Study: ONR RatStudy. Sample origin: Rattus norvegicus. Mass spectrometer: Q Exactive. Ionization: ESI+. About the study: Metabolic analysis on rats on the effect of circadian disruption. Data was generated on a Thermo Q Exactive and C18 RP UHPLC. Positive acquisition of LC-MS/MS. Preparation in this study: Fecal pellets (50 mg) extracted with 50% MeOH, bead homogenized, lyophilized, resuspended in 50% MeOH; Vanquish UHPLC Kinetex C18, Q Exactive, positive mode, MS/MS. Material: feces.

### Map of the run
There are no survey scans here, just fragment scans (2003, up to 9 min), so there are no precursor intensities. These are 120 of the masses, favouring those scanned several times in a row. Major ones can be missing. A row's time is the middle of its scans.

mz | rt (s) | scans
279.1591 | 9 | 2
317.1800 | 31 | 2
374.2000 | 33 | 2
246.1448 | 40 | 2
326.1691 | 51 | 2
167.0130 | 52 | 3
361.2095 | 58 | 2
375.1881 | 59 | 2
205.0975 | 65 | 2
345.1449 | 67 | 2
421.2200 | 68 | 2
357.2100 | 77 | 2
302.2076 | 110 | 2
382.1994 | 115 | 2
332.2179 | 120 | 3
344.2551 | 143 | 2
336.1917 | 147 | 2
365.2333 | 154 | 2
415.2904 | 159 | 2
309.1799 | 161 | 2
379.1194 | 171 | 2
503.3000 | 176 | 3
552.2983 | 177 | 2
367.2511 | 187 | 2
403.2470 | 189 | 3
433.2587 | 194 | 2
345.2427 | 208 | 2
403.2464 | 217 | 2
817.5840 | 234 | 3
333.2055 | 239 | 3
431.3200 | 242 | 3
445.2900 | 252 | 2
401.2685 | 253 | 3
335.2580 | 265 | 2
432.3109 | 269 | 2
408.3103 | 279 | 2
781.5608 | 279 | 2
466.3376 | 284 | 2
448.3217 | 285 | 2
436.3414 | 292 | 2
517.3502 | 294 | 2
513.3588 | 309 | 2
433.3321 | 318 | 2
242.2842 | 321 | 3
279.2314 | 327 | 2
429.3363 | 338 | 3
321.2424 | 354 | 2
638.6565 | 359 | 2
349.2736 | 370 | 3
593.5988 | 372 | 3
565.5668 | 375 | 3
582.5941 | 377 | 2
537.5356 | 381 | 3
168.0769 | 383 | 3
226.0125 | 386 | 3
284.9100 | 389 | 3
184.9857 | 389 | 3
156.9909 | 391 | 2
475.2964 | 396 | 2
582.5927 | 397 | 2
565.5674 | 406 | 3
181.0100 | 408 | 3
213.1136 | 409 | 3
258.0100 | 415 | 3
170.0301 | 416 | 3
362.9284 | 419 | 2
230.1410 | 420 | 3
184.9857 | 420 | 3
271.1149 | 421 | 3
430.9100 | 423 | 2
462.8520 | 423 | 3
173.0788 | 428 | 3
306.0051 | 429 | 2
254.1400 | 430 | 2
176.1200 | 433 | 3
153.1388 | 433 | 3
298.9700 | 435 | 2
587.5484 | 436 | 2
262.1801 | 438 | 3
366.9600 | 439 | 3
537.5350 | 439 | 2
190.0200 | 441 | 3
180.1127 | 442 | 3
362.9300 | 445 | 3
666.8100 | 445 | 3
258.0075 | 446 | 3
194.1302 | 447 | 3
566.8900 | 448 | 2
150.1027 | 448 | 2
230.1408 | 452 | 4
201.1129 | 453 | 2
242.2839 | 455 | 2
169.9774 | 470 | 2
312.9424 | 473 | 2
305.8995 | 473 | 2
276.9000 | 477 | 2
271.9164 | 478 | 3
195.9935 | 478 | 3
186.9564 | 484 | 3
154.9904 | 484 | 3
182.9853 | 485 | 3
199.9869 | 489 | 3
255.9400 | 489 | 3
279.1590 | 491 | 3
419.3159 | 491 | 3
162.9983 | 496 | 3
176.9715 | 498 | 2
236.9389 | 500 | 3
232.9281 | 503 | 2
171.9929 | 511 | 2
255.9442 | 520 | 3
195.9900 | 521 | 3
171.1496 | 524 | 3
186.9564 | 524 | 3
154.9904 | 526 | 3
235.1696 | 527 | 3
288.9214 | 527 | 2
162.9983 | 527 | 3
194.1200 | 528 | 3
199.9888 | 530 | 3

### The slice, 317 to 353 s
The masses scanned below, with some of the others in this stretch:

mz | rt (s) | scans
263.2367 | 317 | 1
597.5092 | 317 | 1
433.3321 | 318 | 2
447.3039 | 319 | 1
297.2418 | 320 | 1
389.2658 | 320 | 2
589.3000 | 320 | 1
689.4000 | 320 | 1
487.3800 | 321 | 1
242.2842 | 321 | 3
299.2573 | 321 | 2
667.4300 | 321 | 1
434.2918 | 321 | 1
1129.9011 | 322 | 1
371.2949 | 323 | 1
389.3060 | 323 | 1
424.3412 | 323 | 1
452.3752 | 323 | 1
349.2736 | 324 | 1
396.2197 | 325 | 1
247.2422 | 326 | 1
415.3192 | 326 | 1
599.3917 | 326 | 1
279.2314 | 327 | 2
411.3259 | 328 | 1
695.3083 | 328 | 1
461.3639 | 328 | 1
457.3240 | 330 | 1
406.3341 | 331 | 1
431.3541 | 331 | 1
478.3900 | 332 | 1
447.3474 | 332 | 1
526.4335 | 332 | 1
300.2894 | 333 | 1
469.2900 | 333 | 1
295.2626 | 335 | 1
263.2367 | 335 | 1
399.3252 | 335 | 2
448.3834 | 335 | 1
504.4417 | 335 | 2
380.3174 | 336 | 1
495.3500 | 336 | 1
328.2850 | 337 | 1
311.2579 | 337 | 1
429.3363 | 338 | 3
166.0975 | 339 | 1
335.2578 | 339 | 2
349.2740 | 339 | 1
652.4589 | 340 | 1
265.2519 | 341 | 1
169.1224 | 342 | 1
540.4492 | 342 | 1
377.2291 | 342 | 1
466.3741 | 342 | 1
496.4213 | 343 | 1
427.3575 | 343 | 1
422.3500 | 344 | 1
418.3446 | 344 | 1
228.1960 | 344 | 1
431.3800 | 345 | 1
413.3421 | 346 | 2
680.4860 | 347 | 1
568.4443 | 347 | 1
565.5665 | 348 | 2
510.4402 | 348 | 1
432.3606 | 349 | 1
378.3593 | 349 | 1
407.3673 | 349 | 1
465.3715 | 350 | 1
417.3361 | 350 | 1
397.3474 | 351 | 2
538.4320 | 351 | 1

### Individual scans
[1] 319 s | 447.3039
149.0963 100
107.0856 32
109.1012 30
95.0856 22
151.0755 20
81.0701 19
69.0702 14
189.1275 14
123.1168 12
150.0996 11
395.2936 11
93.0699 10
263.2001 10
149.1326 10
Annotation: Low-mass fragments fit 149.1326 C11H17+, 123.1168 C9H15+, 109.1012 C8H13+, 107.0856 C8H11+, 95.0856 C7H11+, 93.0699 C7H9+, 81.0701 C6H9+, 69.0702 C5H9+. Candidate ion formulas, none certain: C22H43N2O7+ 0.13.

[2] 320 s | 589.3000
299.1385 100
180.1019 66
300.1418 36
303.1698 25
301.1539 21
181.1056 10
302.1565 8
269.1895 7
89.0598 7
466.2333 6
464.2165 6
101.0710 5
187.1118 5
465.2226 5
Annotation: [M+H]+ of C33H40N4O6; a weak lead is C=CC1=C(C)C(Cc2[nH]c(Cc3[nH]c(C=C4NC(=O)C(C)=C4CC)c(C)c3CCC(=O)O)c(CCC(=O)O)c2C)NC1=O or something close to it. Likely class: Tetrapyrroles and derivatives.
Peak assignments:
  101.0710 C4H9N2O+
  180.1019 C10H14NO2+
  187.1118 C13H15O+
  269.1895 C19H25O+
  299.1385 C17H19N2O3+
  301.1539 C17H21N2O3+
  303.1698 C17H23N2O3+
  464.2165 C26H30N3O5+
  466.2333 C26H32N3O5+

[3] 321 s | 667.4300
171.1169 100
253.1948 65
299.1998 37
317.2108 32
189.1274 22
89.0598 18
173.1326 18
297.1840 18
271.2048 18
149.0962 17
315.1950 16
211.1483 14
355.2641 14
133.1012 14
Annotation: Low-mass fragments fit 173.1326 C13H17+, 171.1169 C13H15+, 133.1012 C10H13+, 89.0598 C4H9O2+.

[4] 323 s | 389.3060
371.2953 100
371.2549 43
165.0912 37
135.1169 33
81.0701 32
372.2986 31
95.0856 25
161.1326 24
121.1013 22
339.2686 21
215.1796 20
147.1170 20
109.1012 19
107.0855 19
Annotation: Ion formula C25H41O3+; adduct and structure open. Likely class: Steroids and steroid derivatives.
Peak assignments:
  81.0701 C6H9+
  95.0856 C7H11+
  107.0855 C8H11+
  109.1012 C8H13+
  121.1013 C9H13+
  135.1169 C10H15+
  147.1170 C11H15+
  161.1326 C12H17+
  165.0912 C10H13O2+
  215.1796 C16H23+
  339.2686 C24H35O+
  371.2953 C25H39O2+ (loss of H2O)

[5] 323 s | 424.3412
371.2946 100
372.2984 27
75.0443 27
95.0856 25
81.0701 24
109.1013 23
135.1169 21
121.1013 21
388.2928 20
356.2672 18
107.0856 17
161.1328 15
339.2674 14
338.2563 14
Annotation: Likely Methyl Deoxycholate, COC(=O)CCC(C)C1CCC2C3CCC4CC(O)CCC4(C)C3CC(O)C12C or a close isomer (C25H42O4, [M+NH4]+).
Ranked candidates for C25H42O4 [M+NH4]+:
  Methyl Deoxycholate, COC(=O)CCC(C)C1CCC2C3CCC4CC(O)CCC4(C)C3CC(O)C12C 37%
  COC(=O)CCC(C)C1CCC2C3C(O)CC4CC(O)CCC4(C)C3CCC12C 8%
  COC(=O)CCC(C)C1CCC2C3CC(O)C4CC(O)CCC4(C)C3CCC12C 4%
  COC(=O)CCC(C)C1CCC2C3CCC4CC(O)CCC4(C)C3C(O)CC12C 3%
  not listed 48%
Peak assignments:
  75.0443 C3H7O2+
  81.0701 C6H9+
  95.0856 C7H11+
  107.0856 C8H11+
  109.1013 C8H13+
  121.1013 C9H13+
  135.1169 C10H15+
  161.1328 C12H17+
  339.2674 C24H35O+
  371.2946 C25H39O2+ (loss of 2 H2O + NH3)

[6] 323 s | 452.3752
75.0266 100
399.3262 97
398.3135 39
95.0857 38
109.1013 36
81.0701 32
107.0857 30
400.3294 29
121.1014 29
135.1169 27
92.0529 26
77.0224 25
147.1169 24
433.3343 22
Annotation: Likely formula C27H46O4 ([M+NH4]+, ion C27H50NO4+). Likely class: Steroids and steroid derivatives.
Ranked candidates for C27H46O4 [M+NH4]+:
  3beta,7beta-Dihydroxy-5beta-cholestan-26-oic acid, CC(CCCC(C)C1CCC2C3C(O)CC4CC(O)CCC4(C)C3CCC12C)C(=O)O 29%
  3beta,12alpha-Dihydroxy-5beta-cholestan-26-oic acid, CC(CCCC(C)C1CCC2C3CCC4CC(O)CCC4(C)C3CC(O)C12C)C(=O)O 10%
  not listed 61%
Peak assignments:
  77.0224 C2H5O3+
  81.0701 C6H9+
  95.0857 C7H11+
  107.0857 C8H11+
  109.1013 C8H13+
  121.1014 C9H13+
  135.1169 C10H15+
  147.1169 C11H15+
  399.3262 C27H43O2+ (loss of 2 H2O + NH3)

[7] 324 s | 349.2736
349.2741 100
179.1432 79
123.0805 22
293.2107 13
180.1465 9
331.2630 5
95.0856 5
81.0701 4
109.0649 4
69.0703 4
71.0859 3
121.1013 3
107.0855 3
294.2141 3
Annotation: [M+H]+ of C22H36O3; a weak lead is 12,15-Epoxy-13,14-dimethyleicosa-10,12,14-trienoic acid, CCCCCc1oc(C=CCCCCCCCCC(=O)O)c(C)c1C or something close to it.
Peak assignments:
  69.0703 C5H9+
  81.0701 C6H9+
  95.0856 C7H11+
  109.0649 C7H9O+
  123.0805 C8H11O+
  179.1432 C12H19O+
  293.2107 C18H29O3+ (loss of C4H8)
  331.2630 C22H35O2+ (loss of H2O)
  349.2741 C22H37O3+ precursor

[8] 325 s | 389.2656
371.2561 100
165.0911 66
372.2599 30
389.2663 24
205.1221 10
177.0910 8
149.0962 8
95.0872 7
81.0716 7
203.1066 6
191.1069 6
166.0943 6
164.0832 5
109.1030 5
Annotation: Ion formula C24H37O4+; adduct and structure open. Likely class: Prenol lipids. Possibly formed in the source.
Peak assignments:
  149.0962 C10H13O+
  165.0911 C10H13O2+
  177.0910 C11H13O2+
  191.1069 C12H15O2+
  203.1066 C13H15O2+
  205.1221 C13H17O2+
  371.2561 C24H35O3+ (loss of H2O)
  389.2663 C24H37O4+ precursor

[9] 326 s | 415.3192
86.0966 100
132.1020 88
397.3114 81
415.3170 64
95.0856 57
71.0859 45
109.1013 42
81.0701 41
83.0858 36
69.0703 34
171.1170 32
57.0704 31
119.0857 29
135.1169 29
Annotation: Low-mass fragments fit 171.1170 C13H15+, 135.1169 C10H15+, 119.0857 C9H11+, 109.1013 C8H13+, 95.0856 C7H11+, 86.0966 C5H12N+, 83.0858 C6H11+, 81.0701 C6H9+, 71.0859 C5H11+, 69.0703 C5H9+, 57.0704 C4H9+.

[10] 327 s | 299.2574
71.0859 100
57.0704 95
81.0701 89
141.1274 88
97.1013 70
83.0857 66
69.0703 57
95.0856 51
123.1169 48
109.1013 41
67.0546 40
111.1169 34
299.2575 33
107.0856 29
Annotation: Ion formula C18H35O3+; adduct and structure open.
Peak assignments:
  57.0704 C4H9+
  67.0546 C5H7+
  69.0703 C5H9+
  71.0859 C5H11+
  81.0701 C6H9+
  83.0857 C6H11+
  95.0856 C7H11+
  97.1013 C7H13+
  107.0856 C8H11+
  109.1013 C8H13+
  111.1169 C8H15+
  123.1169 C9H15+
  141.1274 C9H17O+
  299.2575 C18H35O3+ precursor

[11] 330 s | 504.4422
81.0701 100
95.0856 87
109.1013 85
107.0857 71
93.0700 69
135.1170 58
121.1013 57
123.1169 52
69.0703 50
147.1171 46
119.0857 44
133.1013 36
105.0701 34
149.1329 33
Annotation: Likely formula C32H54O3 ([M+NH4]+, ion C32H58NO3+).
Peak assignments:
  69.0703 C5H9+
  81.0701 C6H9+
  93.0700 C7H9+
  95.0856 C7H11+
  105.0701 C8H9+
  107.0857 C8H11+
  109.1013 C8H13+
  119.0857 C9H11+
  121.1013 C9H13+
  123.1169 C9H15+
  133.1013 C10H13+
  135.1170 C10H15+
  147.1171 C11H15+
  149.1329 C11H17+

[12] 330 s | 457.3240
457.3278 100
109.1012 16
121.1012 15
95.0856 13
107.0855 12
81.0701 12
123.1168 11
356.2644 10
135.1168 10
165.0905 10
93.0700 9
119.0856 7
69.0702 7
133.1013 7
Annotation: Low-mass fragments fit 135.1168 C10H15+, 133.1013 C10H13+, 123.1168 C9H15+, 121.1012 C9H13+, 119.0856 C9H11+, 109.1012 C8H13+, 107.0855 C8H11+, 95.0856 C7H11+, 93.0700 C7H9+, 81.0701 C6H9+, 69.0702 C5H9+.

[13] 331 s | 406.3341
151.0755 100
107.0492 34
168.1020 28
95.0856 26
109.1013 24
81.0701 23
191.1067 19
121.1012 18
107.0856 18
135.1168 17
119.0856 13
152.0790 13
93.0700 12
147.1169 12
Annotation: Low-mass fragments fit 147.1169 C11H15+, 135.1168 C10H15+, 121.1012 C9H13+, 119.0856 C9H11+, 109.1013 C8H13+, 107.0856 C8H11+, 95.0856 C7H11+, 93.0700 C7H9+, 81.0701 C6H9+. Candidate ion formulas, none certain: C25H44NO3+ 0.32.

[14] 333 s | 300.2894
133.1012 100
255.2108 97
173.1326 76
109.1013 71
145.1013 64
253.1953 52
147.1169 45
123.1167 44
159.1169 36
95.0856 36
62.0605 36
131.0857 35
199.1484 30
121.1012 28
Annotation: [M+H]+ of C18H37NO2; a weak lead is Palmitoylethanolamide, CCCCCCCCCCCCCCCC(=O)NCCO or something close to it. A better scan would help confirm this.
Peak assignments:
  62.0605 C2H8NO+
  95.0856 C7H11+
  109.1013 C8H13+
  121.1012 C9H13+
  123.1167 C9H15+
  133.1012 C10H13+
  147.1169 C11H15+

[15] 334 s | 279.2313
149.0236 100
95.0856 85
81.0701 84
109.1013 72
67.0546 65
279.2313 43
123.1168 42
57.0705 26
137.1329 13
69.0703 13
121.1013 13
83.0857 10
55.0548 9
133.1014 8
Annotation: Ion formula C18H31O2+; adduct and structure open. Likely class: Fatty Acyls.
Peak assignments:
  55.0548 C4H7+
  57.0705 C4H9+
  67.0546 C5H7+
  69.0703 C5H9+
  81.0701 C6H9+
  83.0857 C6H11+
  95.0856 C7H11+
  109.1013 C8H13+
  121.1013 C9H13+
  123.1168 C9H15+
  133.1014 C10H13+
  137.1329 C10H17+
  279.2313 C18H31O2+ precursor

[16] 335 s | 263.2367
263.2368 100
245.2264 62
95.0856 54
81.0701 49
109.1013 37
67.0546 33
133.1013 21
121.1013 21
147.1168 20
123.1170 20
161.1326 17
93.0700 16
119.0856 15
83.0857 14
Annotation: Ion formula C18H31O+; adduct and structure open. Likely class: Fatty Acyls.
Peak assignments:
  67.0546 C5H7+
  81.0701 C6H9+
  83.0857 C6H11+
  93.0700 C7H9+
  95.0856 C7H11+
  109.1013 C8H13+
  119.0856 C9H11+
  121.1013 C9H13+
  123.1170 C9H15+
  133.1013 C10H13+
  147.1168 C11H15+
  161.1326 C12H17+
  245.2264 C18H29+ (loss of H2O)
  263.2368 C18H31O+ precursor

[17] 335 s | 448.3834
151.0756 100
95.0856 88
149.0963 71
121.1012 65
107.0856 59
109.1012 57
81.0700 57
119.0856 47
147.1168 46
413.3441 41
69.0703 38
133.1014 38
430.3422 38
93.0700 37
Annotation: Low-mass fragments fit 147.1168 C11H15+, 133.1014 C10H13+, 121.1012 C9H13+, 119.0856 C9H11+, 109.1012 C8H13+, 107.0856 C8H11+, 95.0856 C7H11+, 93.0700 C7H9+, 81.0700 C6H9+, 69.0703 C5H9+.

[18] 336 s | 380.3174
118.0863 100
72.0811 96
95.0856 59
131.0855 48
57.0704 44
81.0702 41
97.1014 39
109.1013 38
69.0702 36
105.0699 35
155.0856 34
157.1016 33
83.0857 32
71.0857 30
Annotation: A weak lead: FA 18:2 amide of norvaline, C23H41NO3, [M+H]+.
Peak assignments:
  57.0704 C4H9+
  69.0702 C5H9+
  71.0857 C5H11+
  72.0811 C4H10N+
  81.0702 C6H9+
  83.0857 C6H11+
  95.0856 C7H11+
  97.1014 C7H13+
  105.0699 C8H9+
  109.1013 C8H13+
  118.0863 C5H12NO2+
  131.0855 C10H11+
  155.0856 C12H11+
  157.1016 C12H13+

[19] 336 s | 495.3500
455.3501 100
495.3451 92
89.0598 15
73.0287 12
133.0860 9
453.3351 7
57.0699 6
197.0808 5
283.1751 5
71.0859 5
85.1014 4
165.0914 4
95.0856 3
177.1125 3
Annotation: Low-mass fragments fit 89.0598 C4H9O2+, 73.0287 C3H5O2+, 71.0859 C5H11+, 57.0699 C4H9+. Candidate ion formulas, none certain: C32H47O4+ 0.15.

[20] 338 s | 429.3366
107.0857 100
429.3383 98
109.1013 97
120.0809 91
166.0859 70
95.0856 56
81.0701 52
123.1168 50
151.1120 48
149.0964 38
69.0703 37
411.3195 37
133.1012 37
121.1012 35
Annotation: Low-mass fragments fit 133.1012 C10H13+, 123.1168 C9H15+, 121.1012 C9H13+, 120.0809 C8H10N+, 109.1013 C8H13+, 107.0857 C8H11+, 95.0856 C7H11+, 81.0701 C6H9+, 69.0703 C5H9+.

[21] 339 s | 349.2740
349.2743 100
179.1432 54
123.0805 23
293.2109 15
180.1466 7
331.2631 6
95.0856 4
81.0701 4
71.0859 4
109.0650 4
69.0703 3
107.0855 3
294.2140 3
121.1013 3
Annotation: Ion formula C22H37O3+; adduct and structure open.
Peak assignments:
  69.0703 C5H9+
  71.0859 C5H11+
  81.0701 C6H9+
  95.0856 C7H11+
  107.0855 C8H11+
  109.0650 C7H9O+
  121.1013 C9H13+
  123.0805 C8H11O+
  179.1432 C12H19O+
  293.2109 C18H29O3+ (loss of C4H8)
  331.2631 C22H35O2+ (loss of H2O)
  349.2743 C22H37O3+ precursor

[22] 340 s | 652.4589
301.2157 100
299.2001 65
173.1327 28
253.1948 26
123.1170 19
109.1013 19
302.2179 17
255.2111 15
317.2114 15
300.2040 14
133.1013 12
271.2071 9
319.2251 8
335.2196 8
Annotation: Likely formula C40H58O6 ([M+NH4]+, ion C40H62NO6+).
Peak assignments:
  109.1013 C8H13+
  123.1170 C9H15+
  133.1013 C10H13+
  173.1327 C13H17+
  253.1948 C19H25+
  255.2111 C19H27+
  271.2071 C19H27O+
  299.2001 C20H27O2+
  301.2157 C20H29O2+
  317.2114 C20H29O3+
  319.2251 C20H31O3+

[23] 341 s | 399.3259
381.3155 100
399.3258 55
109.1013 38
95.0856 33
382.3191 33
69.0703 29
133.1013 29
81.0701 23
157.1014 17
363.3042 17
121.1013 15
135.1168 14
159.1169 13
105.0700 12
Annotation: Ion formula C27H43O2+; adduct and structure open. Likely class: Steroids and steroid derivatives.
Peak assignments:
  69.0703 C5H9+
  81.0701 C6H9+
  95.0856 C7H11+
  105.0700 C8H9+
  109.1013 C8H13+
  121.1013 C9H13+
  133.1013 C10H13+
  135.1168 C10H15+
  157.1014 C12H13+
  159.1169 C12H15+
  363.3042 C27H39+ (loss of 2 H2O)
  381.3155 C27H41O+ (loss of H2O)
  399.3258 C27H43O2+ precursor

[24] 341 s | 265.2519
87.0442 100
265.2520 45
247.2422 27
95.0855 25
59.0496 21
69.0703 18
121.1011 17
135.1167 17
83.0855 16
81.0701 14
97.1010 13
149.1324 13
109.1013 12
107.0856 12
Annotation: Ion formula probably C18H33O+.
Peak assignments:
  59.0496 C3H7O+
  69.0703 C5H9+
  81.0701 C6H9+
  83.0855 C6H11+
  95.0855 C7H11+
  97.1010 C7H13+
  107.0856 C8H11+
  109.1013 C8H13+
  121.1011 C9H13+
  135.1167 C10H15+
  149.1324 C11H17+
  247.2422 C18H31+ (loss of H2O)
  265.2520 C18H33O+ precursor

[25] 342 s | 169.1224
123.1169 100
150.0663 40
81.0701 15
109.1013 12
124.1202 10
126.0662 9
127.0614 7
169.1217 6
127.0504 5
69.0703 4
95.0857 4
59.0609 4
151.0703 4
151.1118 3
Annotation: Likely formula C10H16O2 ([M+H]+, ion C10H17O2+).
Ranked candidates for C10H16O2 [M+H]+:
  Geranic acid, CC(C)=CCCC(C)=CC(=O)O 36%
  CC1COC(=O)C2C(C)CCC12 11%
  Chrysanthemic acid, CC(C)=CC1C(C(=O)O)C1(C)C 8%
  2-tert-butyl-4-methyl-2,3-dihydropyran-6-one, CC1=CC(=O)OC(C(C)(C)C)C1 4%
  6,6-dimethyl-3-propan-2-ylideneoxan-2-one, CC(C)=C1CCC(C)(C)OC1=O 3%
  not listed 38%
Peak assignments:
  69.0703 C5H9+
  81.0701 C6H9+ (loss of C4H8O2)
  109.1013 C8H13+ (loss of C2H4O2)
  123.1169 C9H15+ (loss of CH2O2)
  169.1217 C10H17O2+ precursor

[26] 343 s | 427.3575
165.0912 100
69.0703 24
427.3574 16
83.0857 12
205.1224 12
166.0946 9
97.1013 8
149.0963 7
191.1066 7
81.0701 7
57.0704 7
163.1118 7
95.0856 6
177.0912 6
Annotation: Ion formula C29H47O2+; adduct and structure open.
Peak assignments:
  57.0704 C4H9+
  69.0703 C5H9+
  81.0701 C6H9+
  83.0857 C6H11+
  95.0856 C7H11+
  97.1013 C7H13+
  149.0963 C10H13O+
  163.1118 C11H15O+
  165.0912 C10H13O2+
  177.0912 C11H13O2+
  191.1066 C12H15O2+
  205.1224 C13H17O2+
  427.3574 C29H47O2+ precursor

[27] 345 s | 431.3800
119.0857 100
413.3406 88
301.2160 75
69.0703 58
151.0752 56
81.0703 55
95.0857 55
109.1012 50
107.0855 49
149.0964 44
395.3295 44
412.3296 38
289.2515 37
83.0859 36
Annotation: Low-mass fragments fit 119.0857 C9H11+, 109.1012 C8H13+, 107.0855 C8H11+, 95.0857 C7H11+, 83.0859 C6H11+, 81.0703 C6H9+, 69.0703 C5H9+.

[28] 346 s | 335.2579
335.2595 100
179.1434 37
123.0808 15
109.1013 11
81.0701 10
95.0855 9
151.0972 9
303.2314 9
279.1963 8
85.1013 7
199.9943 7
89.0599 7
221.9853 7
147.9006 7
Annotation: Likely formula C21H34O3 ([M+H]+, ion C21H35O3+).
Peak assignments:
  81.0701 C6H9+
  85.1013 C6H13+
  95.0855 C7H11+
  109.1013 C8H13+
  123.0808 C8H11O+
  179.1434 C12H19O+
  279.1963 C17H27O3+ (loss of C4H8)
  303.2314 C20H31O2+ (loss of CH4O)
  335.2595 C21H35O3+ precursor

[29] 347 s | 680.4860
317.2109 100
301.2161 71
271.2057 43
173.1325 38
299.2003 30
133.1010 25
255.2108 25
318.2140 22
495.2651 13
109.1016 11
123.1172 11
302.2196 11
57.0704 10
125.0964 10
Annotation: Ion formula probably C42H66NO6+.
Peak assignments:
  57.0704 C4H9+
  109.1016 C8H13+
  123.1172 C9H15+
  125.0964 C8H13O+
  133.1010 C10H13+
  173.1325 C13H17+
  255.2108 C19H27+
  271.2057 C19H27O+
  299.2003 C20H27O2+
  301.2161 C20H29O2+
  317.2109 C20H29O3+

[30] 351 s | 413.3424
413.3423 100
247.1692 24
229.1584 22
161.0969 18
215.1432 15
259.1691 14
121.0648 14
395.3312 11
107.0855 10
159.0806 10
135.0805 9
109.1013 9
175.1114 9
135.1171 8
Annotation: Ion formula probably C28H45O2+.
Peak assignments:
  107.0855 C8H11+
  109.1013 C8H13+
  121.0648 C8H9O+
  135.0805 C9H11O+
  135.1171 C10H15+
  159.0806 C11H11O+
  161.0969 C11H13O+
  175.1114 C12H15O+
  215.1432 C15H19O+
  229.1584 C16H21O+
  247.1692 C16H23O2+
  259.1691 C17H23O2+
  395.3312 C28H43O+ (loss of H2O)
  413.3423 C28H45O2+ precursor

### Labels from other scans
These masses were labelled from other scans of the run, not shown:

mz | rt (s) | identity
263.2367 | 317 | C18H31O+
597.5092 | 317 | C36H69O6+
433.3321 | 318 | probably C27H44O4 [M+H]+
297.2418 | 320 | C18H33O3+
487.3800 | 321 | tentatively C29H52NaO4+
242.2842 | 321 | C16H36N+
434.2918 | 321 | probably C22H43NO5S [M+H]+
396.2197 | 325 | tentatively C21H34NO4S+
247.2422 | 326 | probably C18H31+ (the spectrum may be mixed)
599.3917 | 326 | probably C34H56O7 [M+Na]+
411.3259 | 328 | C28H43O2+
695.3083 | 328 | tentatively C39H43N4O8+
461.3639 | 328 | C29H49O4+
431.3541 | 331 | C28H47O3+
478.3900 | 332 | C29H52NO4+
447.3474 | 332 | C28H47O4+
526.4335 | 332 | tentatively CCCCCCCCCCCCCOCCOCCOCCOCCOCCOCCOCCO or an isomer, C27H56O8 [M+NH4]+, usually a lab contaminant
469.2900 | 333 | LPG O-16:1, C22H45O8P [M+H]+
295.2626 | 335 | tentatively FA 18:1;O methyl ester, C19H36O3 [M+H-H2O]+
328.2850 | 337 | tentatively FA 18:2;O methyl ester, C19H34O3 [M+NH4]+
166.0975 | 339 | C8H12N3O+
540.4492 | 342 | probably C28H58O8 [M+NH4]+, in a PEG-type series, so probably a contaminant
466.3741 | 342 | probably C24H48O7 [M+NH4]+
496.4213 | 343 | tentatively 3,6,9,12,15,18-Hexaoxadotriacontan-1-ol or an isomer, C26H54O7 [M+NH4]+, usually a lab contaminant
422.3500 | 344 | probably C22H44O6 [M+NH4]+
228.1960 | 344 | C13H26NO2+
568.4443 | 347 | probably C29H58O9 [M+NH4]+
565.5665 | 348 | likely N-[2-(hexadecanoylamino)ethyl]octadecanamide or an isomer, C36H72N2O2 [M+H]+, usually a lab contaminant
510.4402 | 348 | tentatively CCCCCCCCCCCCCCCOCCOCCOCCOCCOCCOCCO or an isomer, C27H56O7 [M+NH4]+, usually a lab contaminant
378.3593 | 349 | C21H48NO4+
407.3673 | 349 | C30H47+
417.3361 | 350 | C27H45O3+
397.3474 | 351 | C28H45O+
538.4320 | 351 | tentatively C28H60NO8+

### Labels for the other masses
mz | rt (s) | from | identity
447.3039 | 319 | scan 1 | unknown
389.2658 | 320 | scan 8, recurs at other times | C24H37O4+ (perhaps background, or a peak's tail)
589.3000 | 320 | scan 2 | tentatively C=CC1=C(C)C(Cc2[nH]c(Cc3[nH]c(C=C4NC(=O)C(C)=C4CC)c(C)c3CCC(=O)O)c(CCC(=O)O)c2C)NC1=O or an isomer, C33H40N4O6 [M+H]+
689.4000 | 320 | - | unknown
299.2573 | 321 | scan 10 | C18H35O3+
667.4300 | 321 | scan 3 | unknown
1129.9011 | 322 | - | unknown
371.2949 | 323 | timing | probably [M+H-2H2O]+ of the molecule that gives 424.3412 (likely Methyl Deoxycholate or an isomer)
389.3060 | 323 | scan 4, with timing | probably [M+H-H2O]+ of the molecule that gives 424.3412 (likely Methyl Deoxycholate or an isomer)
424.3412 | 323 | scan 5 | likely Methyl Deoxycholate or an isomer, C25H42O4 [M+NH4]+
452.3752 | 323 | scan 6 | probably C27H46O4 [M+NH4]+
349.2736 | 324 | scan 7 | tentatively 12,15-Epoxy-13,14-dimethyleicosa-10,12,14-trienoic acid or an isomer, C22H36O3 [M+H]+
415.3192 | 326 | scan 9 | unknown
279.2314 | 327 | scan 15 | C18H31O2+
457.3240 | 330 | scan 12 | unknown
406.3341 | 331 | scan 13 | unknown
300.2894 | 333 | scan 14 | tentatively Palmitoylethanolamide or an isomer, C18H37NO2 [M+H]+
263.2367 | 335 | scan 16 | C18H31O+
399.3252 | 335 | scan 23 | C27H43O2+
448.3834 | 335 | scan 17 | unknown
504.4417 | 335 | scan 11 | probably C32H54O3 [M+NH4]+
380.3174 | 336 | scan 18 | tentatively FA 18:2 amide of norvaline, C23H41NO3 [M+H]+
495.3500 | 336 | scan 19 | unknown
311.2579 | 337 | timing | probably [M+H]+ of the molecule that gives 328.2850 (tentatively FA 18:2;O methyl ester)
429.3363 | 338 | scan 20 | unknown
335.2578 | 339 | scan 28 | probably C21H34O3 [M+H]+
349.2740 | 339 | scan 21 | C22H37O3+
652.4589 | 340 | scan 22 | probably C40H58O6 [M+NH4]+
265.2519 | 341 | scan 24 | tentatively C18H33O+
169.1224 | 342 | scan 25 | probably C10H16O2 [M+H]+
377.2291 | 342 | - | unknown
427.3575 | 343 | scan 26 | C29H47O2+
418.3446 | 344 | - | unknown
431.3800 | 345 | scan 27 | unknown
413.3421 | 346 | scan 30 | tentatively C28H45O2+
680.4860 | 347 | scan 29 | tentatively C42H66NO6+
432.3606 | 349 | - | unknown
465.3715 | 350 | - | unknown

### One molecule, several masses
- At 323 s, 3 masses probably come from one molecule, likely Methyl Deoxycholate or an isomer (C25H42O4): 424.3412 [M+NH4]+, 389.3060 [M+H-H2O]+ and 371.2949 [M+H-2H2O]+.
- At 337 s, 2 masses probably come from one molecule, tentatively FA 18:2;O methyl ester (C19H34O3): 328.2850 [M+NH4]+ and 311.2579 [M+H]+.